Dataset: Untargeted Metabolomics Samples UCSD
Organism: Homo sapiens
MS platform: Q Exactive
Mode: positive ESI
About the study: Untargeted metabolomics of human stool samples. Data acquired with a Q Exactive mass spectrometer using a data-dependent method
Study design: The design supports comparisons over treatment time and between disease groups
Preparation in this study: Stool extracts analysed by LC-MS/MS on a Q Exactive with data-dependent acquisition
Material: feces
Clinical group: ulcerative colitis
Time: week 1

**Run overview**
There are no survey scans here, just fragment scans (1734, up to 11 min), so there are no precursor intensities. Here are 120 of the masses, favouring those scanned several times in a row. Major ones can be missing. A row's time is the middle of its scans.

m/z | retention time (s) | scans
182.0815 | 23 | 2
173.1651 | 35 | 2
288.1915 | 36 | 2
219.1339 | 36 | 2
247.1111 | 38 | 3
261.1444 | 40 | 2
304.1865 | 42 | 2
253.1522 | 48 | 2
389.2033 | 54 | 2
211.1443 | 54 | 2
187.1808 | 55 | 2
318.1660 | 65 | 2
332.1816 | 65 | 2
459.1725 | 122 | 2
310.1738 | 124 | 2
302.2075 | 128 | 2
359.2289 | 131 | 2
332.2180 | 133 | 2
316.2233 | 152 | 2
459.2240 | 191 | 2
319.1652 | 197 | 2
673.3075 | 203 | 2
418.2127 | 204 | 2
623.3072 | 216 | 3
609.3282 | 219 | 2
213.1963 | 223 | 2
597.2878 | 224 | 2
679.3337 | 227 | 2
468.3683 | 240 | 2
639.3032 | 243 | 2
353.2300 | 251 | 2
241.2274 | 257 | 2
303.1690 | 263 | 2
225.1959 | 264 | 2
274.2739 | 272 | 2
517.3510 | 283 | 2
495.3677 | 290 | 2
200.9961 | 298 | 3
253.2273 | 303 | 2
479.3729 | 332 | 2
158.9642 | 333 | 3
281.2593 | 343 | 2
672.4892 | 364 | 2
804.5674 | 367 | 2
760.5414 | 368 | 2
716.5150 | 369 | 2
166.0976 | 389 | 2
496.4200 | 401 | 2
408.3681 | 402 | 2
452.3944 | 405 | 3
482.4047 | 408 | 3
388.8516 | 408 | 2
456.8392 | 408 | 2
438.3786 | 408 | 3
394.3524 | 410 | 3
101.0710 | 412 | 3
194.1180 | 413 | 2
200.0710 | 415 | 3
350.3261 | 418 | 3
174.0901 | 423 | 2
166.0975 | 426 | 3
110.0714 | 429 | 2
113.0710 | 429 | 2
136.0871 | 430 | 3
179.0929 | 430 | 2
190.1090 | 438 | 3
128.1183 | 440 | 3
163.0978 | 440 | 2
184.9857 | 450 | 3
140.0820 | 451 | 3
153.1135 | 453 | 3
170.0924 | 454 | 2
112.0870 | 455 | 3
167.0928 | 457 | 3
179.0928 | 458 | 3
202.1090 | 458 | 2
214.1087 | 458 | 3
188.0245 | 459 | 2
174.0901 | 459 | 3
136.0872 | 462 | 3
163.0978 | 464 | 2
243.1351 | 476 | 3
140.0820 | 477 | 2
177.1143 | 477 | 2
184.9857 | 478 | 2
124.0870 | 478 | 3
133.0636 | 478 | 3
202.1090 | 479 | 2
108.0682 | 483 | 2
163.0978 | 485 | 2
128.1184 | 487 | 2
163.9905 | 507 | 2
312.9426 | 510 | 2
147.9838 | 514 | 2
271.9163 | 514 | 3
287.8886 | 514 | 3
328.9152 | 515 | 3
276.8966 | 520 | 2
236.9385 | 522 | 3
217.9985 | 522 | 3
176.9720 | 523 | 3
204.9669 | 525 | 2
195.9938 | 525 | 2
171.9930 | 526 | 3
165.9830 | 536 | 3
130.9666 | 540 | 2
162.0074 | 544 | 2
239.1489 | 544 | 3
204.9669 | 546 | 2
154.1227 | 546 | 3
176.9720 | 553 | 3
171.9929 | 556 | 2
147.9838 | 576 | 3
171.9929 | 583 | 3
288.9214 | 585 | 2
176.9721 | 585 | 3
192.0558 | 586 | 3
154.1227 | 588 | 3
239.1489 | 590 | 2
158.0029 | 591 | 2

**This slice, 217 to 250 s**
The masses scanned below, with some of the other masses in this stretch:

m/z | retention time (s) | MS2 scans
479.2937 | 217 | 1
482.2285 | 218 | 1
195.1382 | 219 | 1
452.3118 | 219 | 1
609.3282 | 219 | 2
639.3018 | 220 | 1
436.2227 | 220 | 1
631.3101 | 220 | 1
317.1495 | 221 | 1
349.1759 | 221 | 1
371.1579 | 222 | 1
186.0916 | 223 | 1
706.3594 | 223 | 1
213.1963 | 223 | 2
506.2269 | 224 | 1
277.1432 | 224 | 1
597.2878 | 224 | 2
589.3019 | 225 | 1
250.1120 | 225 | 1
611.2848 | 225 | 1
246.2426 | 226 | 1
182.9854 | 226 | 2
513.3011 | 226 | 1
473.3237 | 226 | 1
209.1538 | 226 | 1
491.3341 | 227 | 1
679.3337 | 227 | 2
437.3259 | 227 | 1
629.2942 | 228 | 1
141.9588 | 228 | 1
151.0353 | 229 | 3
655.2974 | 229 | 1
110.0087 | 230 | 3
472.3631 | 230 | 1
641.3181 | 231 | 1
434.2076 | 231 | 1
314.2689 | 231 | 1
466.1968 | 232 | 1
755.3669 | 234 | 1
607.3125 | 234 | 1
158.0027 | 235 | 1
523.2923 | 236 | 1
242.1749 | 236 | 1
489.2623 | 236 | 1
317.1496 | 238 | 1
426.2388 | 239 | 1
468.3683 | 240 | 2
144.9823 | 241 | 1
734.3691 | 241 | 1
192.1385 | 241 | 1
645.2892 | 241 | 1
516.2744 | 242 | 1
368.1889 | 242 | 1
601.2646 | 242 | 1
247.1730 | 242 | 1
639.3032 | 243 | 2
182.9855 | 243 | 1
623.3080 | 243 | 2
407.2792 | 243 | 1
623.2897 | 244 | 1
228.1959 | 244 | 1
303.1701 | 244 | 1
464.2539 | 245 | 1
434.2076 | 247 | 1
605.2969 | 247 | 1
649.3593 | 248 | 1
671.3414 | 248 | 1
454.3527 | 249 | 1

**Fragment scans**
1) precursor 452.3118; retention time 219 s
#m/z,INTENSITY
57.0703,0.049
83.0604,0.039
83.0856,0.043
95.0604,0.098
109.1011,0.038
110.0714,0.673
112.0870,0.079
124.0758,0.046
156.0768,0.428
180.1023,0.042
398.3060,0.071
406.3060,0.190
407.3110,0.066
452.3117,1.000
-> Likely formula C24H41N3O5 ([M+H]+, ion C24H42N3O5+).
Ranked candidates for C24H41N3O5 [M+H]+: O=C(O)CCCCCCCCCCCCCCCCC(=O)NC(Cc1cnc[nH]1)C(=O)O (in silico) 9%; O=C(CCCCCCCC1OC1CCCCCCCCO)NC(Cc1cnc[nH]1)C(=O)O (in silico) 5%; none of these 86%
Peak assignments: 452.3117: C24H42N3O5+ precursor; 406.3060: C23H40N3O3+; 180.1023: C10H14NO2+; 156.0768: C6H10N3O2+; 124.0758: C7H10NO+; 112.0870: C5H10N3+; 110.0714: C5H8N3+; 109.1011: C8H13+; 95.0604: C5H7N2+; 83.0856: C6H11+; 83.0604: C4H7N2+; 57.0703: C4H9+

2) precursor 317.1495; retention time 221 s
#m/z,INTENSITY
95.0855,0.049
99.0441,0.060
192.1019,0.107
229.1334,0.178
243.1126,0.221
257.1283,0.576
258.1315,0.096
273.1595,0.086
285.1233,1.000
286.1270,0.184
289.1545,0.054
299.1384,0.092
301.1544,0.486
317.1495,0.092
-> Composition C17H21N2O4+; not identified further.
Peak assignments: 317.1495: C17H21N2O4+ precursor; 299.1384: C17H19N2O3+; 289.1545: C16H21N2O3+; 285.1233: C16H17N2O3+; 273.1595: C16H21N2O2+; 257.1283: C15H17N2O2+; 243.1126: C14H15N2O2+; 229.1334: C14H17N2O+; 192.1019: C11H14NO2+; 99.0441: C5H7O2+; 95.0855: C7H11+

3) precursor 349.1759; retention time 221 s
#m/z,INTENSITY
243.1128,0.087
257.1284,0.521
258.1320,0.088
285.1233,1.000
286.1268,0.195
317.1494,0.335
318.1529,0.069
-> Likely formula C18H24N2O5 ([M+H]+, ion C18H25N2O5+).
Peak assignments: 317.1494: C17H21N2O4+; 285.1233: C16H17N2O3+; 257.1284: C15H17N2O2+; 243.1128: C14H15N2O2+

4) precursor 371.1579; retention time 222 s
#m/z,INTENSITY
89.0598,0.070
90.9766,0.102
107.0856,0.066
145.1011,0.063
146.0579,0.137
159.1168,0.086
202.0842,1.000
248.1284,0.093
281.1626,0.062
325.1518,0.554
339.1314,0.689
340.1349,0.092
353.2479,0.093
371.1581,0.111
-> Elutes with scan 3, and together they fit one molecule, C18H24N2O5, as [M+H]+ there and [M+Na]+ here. So this ion is probably C18H24N2NaO5+.
Peak assignments: 371.1581: C18H24N2NaO5+ precursor; 339.1314: C17H20N2NaO4+; 325.1518: C17H22N2NaO3+; 281.1626: C16H22N2NaO+; 248.1284: C14H18NO3+; 202.0842: C10H13NNaO2+; 159.1168: C12H15+; 146.0579: C7H9NNaO+; 145.1011: C11H13+; 107.0856: C8H11+

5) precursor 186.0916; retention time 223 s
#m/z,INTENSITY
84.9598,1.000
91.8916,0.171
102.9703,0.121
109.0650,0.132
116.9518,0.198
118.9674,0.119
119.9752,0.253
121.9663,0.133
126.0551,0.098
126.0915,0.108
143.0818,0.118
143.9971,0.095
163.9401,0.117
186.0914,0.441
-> Formula: undetermined. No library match.

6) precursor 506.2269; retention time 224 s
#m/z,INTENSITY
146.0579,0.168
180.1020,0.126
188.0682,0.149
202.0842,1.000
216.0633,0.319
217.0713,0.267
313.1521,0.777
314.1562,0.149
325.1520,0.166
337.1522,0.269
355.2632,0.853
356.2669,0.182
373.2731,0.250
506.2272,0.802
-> Tentative composition C26H33N3NaO6+. This ion alone may not settle the call.
Peak assignments: 506.2272: C26H33N3NaO6+ precursor; 337.1522: C18H22N2NaO3+; 325.1520: C17H22N2NaO3+; 313.1521: C16H22N2NaO3+; 217.0713: C9H13O6+; 216.0633: C10H11NNaO3+; 202.0842: C10H13NNaO2+; 188.0682: C9H11NNaO2+; 180.1020: C10H14NO2+; 146.0579: C7H9NNaO+

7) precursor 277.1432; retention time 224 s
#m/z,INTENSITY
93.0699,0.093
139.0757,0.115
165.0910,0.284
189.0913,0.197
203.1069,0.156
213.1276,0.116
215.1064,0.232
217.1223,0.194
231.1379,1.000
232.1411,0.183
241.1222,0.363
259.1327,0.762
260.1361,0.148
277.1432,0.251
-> Likely formula C16H20O4 ([M+H]+, ion C16H21O4+).
Ranked candidates: CC1=C(C)C(=O)C(CCC2(C)CCC(=O)O2)=C(C)C1=O as [M+H]+ 21%; CC(=CCC1=C(C)C(=O)C(C)=C(C)C1=O)CCC(=O)O as [M+H]+ 16%; Tocopheronic acid, CC1=C(C)C(=O)C(CCC(C)(O)CCC(=O)O)=C(C)C1=O as [M+H-H2O]+ 7%; none of these 56%
Peak assignments: 277.1432: C16H21O4+ precursor; 259.1327: C16H19O3+; 241.1222: C16H17O2+; 231.1379: C15H19O2+; 217.1223: C14H17O2+; 215.1064: C14H15O2+; 213.1276: C15H17O+; 203.1069: C13H15O2+; 189.0913: C12H13O2+; 165.0910: C10H13O2+; 139.0757: C8H11O2+; 93.0699: C7H9+

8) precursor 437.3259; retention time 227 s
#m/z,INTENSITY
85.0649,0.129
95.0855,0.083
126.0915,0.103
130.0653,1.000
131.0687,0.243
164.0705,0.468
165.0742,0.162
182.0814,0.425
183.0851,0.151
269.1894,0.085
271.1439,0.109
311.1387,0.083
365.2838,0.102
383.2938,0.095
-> Composition C26H45O5+; not identified further. A better scan would help confirm this. Much of the strong signal is not assigned to this ion.

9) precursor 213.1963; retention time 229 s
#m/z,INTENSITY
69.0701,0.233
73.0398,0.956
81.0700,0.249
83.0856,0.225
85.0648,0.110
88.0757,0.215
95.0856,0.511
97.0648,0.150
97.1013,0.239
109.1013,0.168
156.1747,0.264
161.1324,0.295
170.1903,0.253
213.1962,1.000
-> Likely formula C12H24N2O ([M+H]+, ion C12H25N2O+).
Ranked candidates for C12H24N2O [M+H]+: C=CCCCCCCCCCNC(N)=O (in silico) 20%; none of these 80%
Peak assignments: 213.1962: C12H25N2O+ precursor; 170.1903: C11H24N+; 156.1747: C10H22N+; 109.1013: C8H13+; 97.1013: C7H13+; 97.0648: C6H9O+; 95.0856: C7H11+; 88.0757: C4H10NO+; 85.0648: C5H9O+; 83.0856: C6H11+; 81.0700: C6H9+; 73.0398: C2H5N2O+; 69.0701: C5H9+

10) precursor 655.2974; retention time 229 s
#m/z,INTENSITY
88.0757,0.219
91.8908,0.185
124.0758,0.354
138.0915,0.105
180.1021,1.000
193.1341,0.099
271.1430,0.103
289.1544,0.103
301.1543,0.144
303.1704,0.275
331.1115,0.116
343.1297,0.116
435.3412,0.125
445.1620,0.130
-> Fragments with one fitting formula: 138.0915 C8H12NO+, 124.0758 C7H10NO+, 88.0757 C4H10NO+. Formula: undetermined. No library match.

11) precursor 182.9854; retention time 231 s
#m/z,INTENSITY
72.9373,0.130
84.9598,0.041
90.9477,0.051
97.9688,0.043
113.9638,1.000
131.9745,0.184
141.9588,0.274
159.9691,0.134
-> Reads as inorganic or metal-containing ion.

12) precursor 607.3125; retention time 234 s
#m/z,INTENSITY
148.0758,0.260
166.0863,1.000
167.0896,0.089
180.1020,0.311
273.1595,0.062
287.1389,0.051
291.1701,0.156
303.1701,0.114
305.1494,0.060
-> Composition C33H43N4O7+; not identified further.
Peak assignments: 305.1494: C16H21N2O4+; 303.1701: C17H23N2O3+; 291.1701: C16H23N2O3+; 287.1389: C16H19N2O3+; 273.1595: C16H21N2O2+; 180.1020: C10H14NO2+; 166.0863: C9H12NO2+; 148.0758: C9H10NO+

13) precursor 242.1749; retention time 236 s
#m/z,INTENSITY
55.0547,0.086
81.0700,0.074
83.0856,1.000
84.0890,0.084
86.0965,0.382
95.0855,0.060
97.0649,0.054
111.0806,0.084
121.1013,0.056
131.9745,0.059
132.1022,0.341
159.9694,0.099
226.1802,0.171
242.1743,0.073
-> Likely formula C13H23NO3 ([M+H]+, ion C13H24NO3+).
Ranked candidates for C13H23NO3 [M+H]+: 2-(cyclohexanecarbonylamino)-4-methylpentanoic acid, CC(C)CC(NC(=O)C1CCCCC1)C(=O)O 46%; 2-(cyclohexanecarbonylamino)-3-methylpentanoic acid, CCC(C)C(NC(=O)C1CCCCC1)C(=O)O 4%; none of these 50%
Peak assignments: 242.1743: C13H24NO3+ precursor; 132.1022: C6H14NO2+; 121.1013: C9H13+; 111.0806: C7H11O+; 97.0649: C6H9O+; 95.0855: C7H11+; 86.0965: C5H12N+; 83.0856: C6H11+; 81.0700: C6H9+; 55.0547: C4H7+

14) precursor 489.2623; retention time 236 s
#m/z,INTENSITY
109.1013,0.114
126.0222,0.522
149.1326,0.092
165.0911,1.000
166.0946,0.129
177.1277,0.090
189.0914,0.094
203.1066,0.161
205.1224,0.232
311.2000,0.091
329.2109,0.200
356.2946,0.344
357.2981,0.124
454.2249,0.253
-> Neutral losses: H2O + NH3 to 454.2249. Fragments with one fitting formula: 149.1326 C11H17+, 109.1013 C8H13+. Formula: undetermined. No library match.

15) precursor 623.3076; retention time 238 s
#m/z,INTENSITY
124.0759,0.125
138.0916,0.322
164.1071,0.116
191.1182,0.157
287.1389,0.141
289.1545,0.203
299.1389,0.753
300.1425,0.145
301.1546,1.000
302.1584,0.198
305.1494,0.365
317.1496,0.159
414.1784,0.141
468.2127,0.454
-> Likely formula C33H42N4O8 ([M+H]+, ion C33H43N4O8+).
Peak assignments: 468.2127: C25H30N3O6+; 414.1784: C22H26N2O6+•; 317.1496: C17H21N2O4+; 305.1494: C16H21N2O4+; 301.1546: C17H21N2O3+; 299.1389: C17H19N2O3+; 289.1545: C16H21N2O3+; 287.1389: C16H19N2O3+; 191.1182: C11H15N2O+; 164.1071: C10H14NO+; 138.0916: C8H12NO+; 124.0759: C7H10NO+

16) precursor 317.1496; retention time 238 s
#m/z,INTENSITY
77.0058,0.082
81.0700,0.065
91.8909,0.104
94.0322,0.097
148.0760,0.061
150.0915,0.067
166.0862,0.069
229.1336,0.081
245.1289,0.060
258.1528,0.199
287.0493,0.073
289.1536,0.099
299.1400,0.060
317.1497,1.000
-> Composition C17H21N2O4+; not identified further. A better scan would help confirm this.

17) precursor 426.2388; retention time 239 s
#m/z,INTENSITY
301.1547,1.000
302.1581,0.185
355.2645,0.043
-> Tentative composition C24H32N3O4+.
Peak assignments: 301.1547: C17H21N2O3+

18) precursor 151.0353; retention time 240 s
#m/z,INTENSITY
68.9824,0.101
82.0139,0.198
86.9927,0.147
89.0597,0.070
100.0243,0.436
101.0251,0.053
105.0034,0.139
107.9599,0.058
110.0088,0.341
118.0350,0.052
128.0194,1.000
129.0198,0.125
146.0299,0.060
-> Likely magnesium adduct ion: MgC5H7N2O2+.

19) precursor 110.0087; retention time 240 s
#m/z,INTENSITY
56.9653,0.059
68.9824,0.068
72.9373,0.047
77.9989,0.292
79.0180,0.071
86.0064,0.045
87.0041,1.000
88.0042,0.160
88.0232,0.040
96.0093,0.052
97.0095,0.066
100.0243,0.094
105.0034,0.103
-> Likely magnesium adduct ion: MgC3H4NO2+.

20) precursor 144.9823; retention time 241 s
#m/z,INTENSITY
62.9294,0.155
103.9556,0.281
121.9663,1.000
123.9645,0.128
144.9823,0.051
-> Reads as inorganic or metal-containing ion.

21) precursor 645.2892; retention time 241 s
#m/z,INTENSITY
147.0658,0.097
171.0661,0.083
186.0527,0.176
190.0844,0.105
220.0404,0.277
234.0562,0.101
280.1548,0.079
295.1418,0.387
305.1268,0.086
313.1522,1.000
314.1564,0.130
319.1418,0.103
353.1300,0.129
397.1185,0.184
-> Appears at about the same time as scan 15, and together they fit one molecule, C33H42N4O8, as [M+H]+ there and [M+Na]+ here. That would make the ion C33H42N4NaO8+.
Peak assignments: 319.1418: C18H20N2NaO2+; 313.1522: C16H22N2NaO3+; 305.1268: C17H18N2NaO2+; 295.1418: C16H20N2NaO2+; 280.1548: C15H22NO4+; 190.0844: C9H13NNaO2+; 186.0527: C9H9NNaO2+

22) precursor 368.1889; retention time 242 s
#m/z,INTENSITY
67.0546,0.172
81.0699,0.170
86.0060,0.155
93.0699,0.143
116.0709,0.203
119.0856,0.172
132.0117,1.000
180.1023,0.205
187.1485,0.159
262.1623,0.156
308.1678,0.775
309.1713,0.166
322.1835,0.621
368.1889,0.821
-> Likely formula C19H29NO4S ([M+H]+, ion C19H30NO4S+).
Peak assignments: 368.1889: C19H30NO4S+ precursor; 322.1835: C18H28NO2S+; 308.1678: C17H26NO2S+; 262.1623: C16H24NS+; 187.1485: C14H19+; 180.1023: C10H14NO2+; 132.0117: C4H6NO2S+; 119.0856: C9H11+; 116.0709: C5H10NO2+; 93.0699: C7H9+; 86.0060: C3H4NS+; 81.0699: C6H9+; 67.0546: C5H7+

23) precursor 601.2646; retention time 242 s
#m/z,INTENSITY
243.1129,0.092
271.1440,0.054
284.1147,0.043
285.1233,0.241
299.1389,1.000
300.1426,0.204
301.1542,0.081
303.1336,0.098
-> Composition C33H37N4O7+; not identified further.
Peak assignments: 303.1336: C16H19N2O4+; 301.1542: C17H21N2O3+; 299.1389: C17H19N2O3+; 285.1233: C16H17N2O3+; 271.1440: C16H19N2O2+; 243.1129: C14H15N2O2+

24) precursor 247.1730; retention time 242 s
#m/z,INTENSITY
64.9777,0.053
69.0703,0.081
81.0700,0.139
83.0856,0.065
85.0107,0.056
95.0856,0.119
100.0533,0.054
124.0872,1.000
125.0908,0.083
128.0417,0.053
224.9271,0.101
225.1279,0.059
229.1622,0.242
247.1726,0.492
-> Possibly a dimer of the ion at 124.0872. Neutral losses: H2O to 229.1622. Fragments with one fitting formula: 83.0856 C6H11+, 69.0703 C5H9+. Formula: undetermined. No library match.

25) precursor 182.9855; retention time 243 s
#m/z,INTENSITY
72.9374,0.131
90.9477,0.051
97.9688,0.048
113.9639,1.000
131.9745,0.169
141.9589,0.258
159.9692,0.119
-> Reads as inorganic or metal-containing ion.

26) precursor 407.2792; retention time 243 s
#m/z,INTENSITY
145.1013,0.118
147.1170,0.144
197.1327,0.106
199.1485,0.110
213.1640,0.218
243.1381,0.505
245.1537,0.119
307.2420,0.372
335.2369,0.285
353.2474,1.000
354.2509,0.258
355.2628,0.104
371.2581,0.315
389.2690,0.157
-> [M+H]+ of 3-alpha-7-beta-12-keto (C24H38O5); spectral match. CC(CCC(=O)O)C1CCC2C3C(O)CC4CC(O)CCC4(C)C3CC(=O)C12C.
Peak assignments: 389.2690: C24H37O4+; 371.2581: C24H35O3+; 353.2474: C24H33O2+; 335.2369: C24H31O+; 307.2420: C23H31+; 245.1537: C16H21O2+; 213.1640: C16H21+; 199.1485: C15H19+; 197.1327: C15H17+; 147.1170: C11H15+; 145.1013: C11H13+

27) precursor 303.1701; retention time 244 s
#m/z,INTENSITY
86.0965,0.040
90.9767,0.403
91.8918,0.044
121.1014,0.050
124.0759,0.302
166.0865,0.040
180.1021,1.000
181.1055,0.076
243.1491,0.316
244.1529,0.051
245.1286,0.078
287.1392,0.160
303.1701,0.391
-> Likely formula C17H22N2O3 ([M+H]+, ion C17H23N2O3+).
Ranked candidates for C17H22N2O3 [M+H]+: CCC1=C(C)C(=O)NC1=Cc1[nH]c(C)c(CCC(=O)O)c1C 28%; none of these 72%
Peak assignments: 303.1701: C17H23N2O3+ precursor; 287.1392: C16H19N2O3+; 245.1286: C14H17N2O2+; 243.1491: C15H19N2O+; 180.1021: C10H14NO2+; 166.0865: C9H12NO2+; 124.0759: C7H10NO+; 121.1014: C9H13+; 86.0965: C5H12N+

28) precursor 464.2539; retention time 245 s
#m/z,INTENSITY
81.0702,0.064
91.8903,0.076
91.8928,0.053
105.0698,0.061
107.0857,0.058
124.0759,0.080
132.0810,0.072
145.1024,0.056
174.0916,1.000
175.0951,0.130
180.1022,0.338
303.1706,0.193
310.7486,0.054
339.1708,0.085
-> Tentative composition C27H34N3O4+.
Peak assignments: 339.1708: C20H23N2O3+; 303.1706: C17H23N2O3+; 180.1022: C10H14NO2+; 174.0916: C11H12NO+; 132.0810: C9H10N+; 124.0759: C7H10NO+; 107.0857: C8H11+; 105.0698: C8H9+; 81.0702: C6H9+

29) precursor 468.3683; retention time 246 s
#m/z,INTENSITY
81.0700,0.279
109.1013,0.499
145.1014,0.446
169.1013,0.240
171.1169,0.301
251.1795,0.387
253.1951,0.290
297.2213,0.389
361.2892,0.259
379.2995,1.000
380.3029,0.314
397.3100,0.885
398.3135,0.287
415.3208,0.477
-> Likely formula C27H46O5 ([M+NH4]+, ion C27H50NO5+). Class: Steroids and steroid derivatives.
Peak assignments: 415.3208: C27H43O3+; 397.3100: C27H41O2+; 379.2995: C27H39O+; 253.1951: C19H25+; 251.1795: C19H23+; 171.1169: C13H15+; 169.1013: C13H13+; 145.1014: C11H13+; 109.1013: C8H13+; 81.0700: C6H9+

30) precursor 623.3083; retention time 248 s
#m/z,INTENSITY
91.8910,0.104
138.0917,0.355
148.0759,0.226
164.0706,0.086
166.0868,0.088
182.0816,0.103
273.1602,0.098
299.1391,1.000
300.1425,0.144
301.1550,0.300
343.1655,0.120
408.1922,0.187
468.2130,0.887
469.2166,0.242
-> Likely formula C33H42N4O8 ([M+H]+, ion C33H43N4O8+). A better scan would help confirm this.
Peak assignments: 468.2130: C25H30N3O6+; 408.1922: C23H26N3O4+; 343.1655: C19H23N2O4+; 301.1550: C17H21N2O3+; 299.1391: C17H19N2O3+; 273.1602: C16H21N2O2+; 182.0816: C9H12NO3+; 166.0868: C9H12NO2+; 164.0706: C9H10NO2+; 148.0759: C9H10NO+; 138.0917: C8H12NO+

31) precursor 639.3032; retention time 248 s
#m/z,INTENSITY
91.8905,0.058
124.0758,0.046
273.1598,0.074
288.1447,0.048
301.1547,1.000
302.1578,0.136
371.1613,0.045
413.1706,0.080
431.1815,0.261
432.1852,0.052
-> Tentative composition C33H43N4O9+. This ion alone may not settle the call.
Peak assignments: 431.1815: C22H27N2O7+; 413.1706: C22H25N2O6+; 371.1613: C20H23N2O5+; 301.1547: C17H21N2O3+; 288.1447: C13H22NO6+; 273.1598: C16H21N2O2+; 124.0758: C7H10NO+

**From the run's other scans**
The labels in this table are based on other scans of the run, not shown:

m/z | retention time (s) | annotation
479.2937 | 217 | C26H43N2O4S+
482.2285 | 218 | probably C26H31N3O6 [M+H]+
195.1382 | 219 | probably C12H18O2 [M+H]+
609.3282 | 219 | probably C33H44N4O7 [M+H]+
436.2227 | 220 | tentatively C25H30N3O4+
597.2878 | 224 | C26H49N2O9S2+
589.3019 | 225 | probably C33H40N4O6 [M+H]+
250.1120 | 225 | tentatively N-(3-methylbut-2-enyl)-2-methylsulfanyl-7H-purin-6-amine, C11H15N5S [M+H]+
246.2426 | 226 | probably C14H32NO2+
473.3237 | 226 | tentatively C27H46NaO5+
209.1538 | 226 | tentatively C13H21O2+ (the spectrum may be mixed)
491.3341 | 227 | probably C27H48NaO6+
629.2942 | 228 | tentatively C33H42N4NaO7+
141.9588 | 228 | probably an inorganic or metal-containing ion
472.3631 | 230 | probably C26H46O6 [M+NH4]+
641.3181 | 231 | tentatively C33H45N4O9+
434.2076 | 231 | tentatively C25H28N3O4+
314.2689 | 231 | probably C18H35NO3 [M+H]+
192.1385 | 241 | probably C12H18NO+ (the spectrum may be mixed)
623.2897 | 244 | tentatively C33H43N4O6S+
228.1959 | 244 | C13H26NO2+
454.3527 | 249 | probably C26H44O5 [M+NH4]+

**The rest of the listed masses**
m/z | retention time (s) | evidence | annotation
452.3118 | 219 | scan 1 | probably C24H41N3O5 [M+H]+
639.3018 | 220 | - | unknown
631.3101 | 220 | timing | probably [M+Na]+ of the molecule that gives 609.3282 (C33H44N4O7)
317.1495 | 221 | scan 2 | C17H21N2O4+
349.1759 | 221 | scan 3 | probably C18H24N2O5 [M+H]+
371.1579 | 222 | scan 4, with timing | probably [M+Na]+ of the molecule that gives 349.1759 (C18H24N2O5)
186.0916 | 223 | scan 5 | unknown
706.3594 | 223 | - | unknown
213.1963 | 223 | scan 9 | probably C12H24N2O [M+H]+
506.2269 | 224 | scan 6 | tentatively C26H33N3NaO6+
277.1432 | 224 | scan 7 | probably C16H20O4 [M+H]+
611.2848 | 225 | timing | probably [M+Na]+ of the molecule that gives 589.3019 (C33H40N4O6)
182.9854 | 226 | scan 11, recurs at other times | probably an inorganic or metal-containing ion (perhaps background, or a peak's tail)
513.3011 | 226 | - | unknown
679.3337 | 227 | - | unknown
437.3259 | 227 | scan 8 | probably C26H45O5+ (the spectrum may be mixed)
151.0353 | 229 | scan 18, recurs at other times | probably a magnesium adduct ion (perhaps background, or a peak's tail)
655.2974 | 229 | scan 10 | unknown
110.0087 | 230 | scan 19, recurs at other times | probably a magnesium adduct ion (perhaps background, or a peak's tail)
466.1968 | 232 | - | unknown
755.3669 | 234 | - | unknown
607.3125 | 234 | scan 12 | C33H43N4O7+
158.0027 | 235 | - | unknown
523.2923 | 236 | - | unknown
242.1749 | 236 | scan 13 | probably C13H23NO3 [M+H]+
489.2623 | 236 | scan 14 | unknown
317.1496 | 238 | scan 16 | probably C17H21N2O4+
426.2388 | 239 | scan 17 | tentatively C24H32N3O4+
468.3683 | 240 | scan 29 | probably C27H46O5 [M+NH4]+
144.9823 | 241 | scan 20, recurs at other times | probably an inorganic or metal-containing ion (perhaps background, or a peak's tail)
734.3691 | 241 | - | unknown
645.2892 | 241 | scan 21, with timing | probably [M+Na]+ of the molecule that gives 623.3080 (C33H42N4O8)
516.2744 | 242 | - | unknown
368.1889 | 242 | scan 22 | probably C19H29NO4S [M+H]+
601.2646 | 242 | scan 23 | C33H37N4O7+
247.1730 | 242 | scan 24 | unknown
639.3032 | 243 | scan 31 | tentatively C33H43N4O9+
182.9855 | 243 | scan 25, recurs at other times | probably an inorganic or metal-containing ion (perhaps background, or a peak's tail)
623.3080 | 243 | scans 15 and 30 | probably C33H42N4O8 [M+H]+
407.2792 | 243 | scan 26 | putatively 3-alpha-7-beta-12-keto, C24H38O5 [M+H]+
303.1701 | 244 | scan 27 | probably C17H22N2O3 [M+H]+
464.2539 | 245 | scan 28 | tentatively C27H34N3O4+
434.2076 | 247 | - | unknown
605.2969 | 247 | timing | probably [M+H-H2O]+ of the molecule that gives 623.3080 (C33H42N4O8)
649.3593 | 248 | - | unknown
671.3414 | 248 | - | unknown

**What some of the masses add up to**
- At 219 s, 2 masses probably come from one molecule, C33H44N4O7: 609.3282 [M+H]+ and 631.3101 [M+Na]+.
- At 221 s, 2 masses probably come from one molecule, C18H24N2O5: 349.1759 [M+H]+ and 371.1579 [M+Na]+.
- At 225 s, 2 masses probably come from one molecule, C33H40N4O6: 589.3019 [M+H]+ and 611.2848 [M+Na]+.
- At 243 s, 3 masses probably come from one molecule, C33H42N4O8: 623.3080 [M+H]+, 645.2892 [M+Na]+ and 605.2969 [M+H-H2O]+.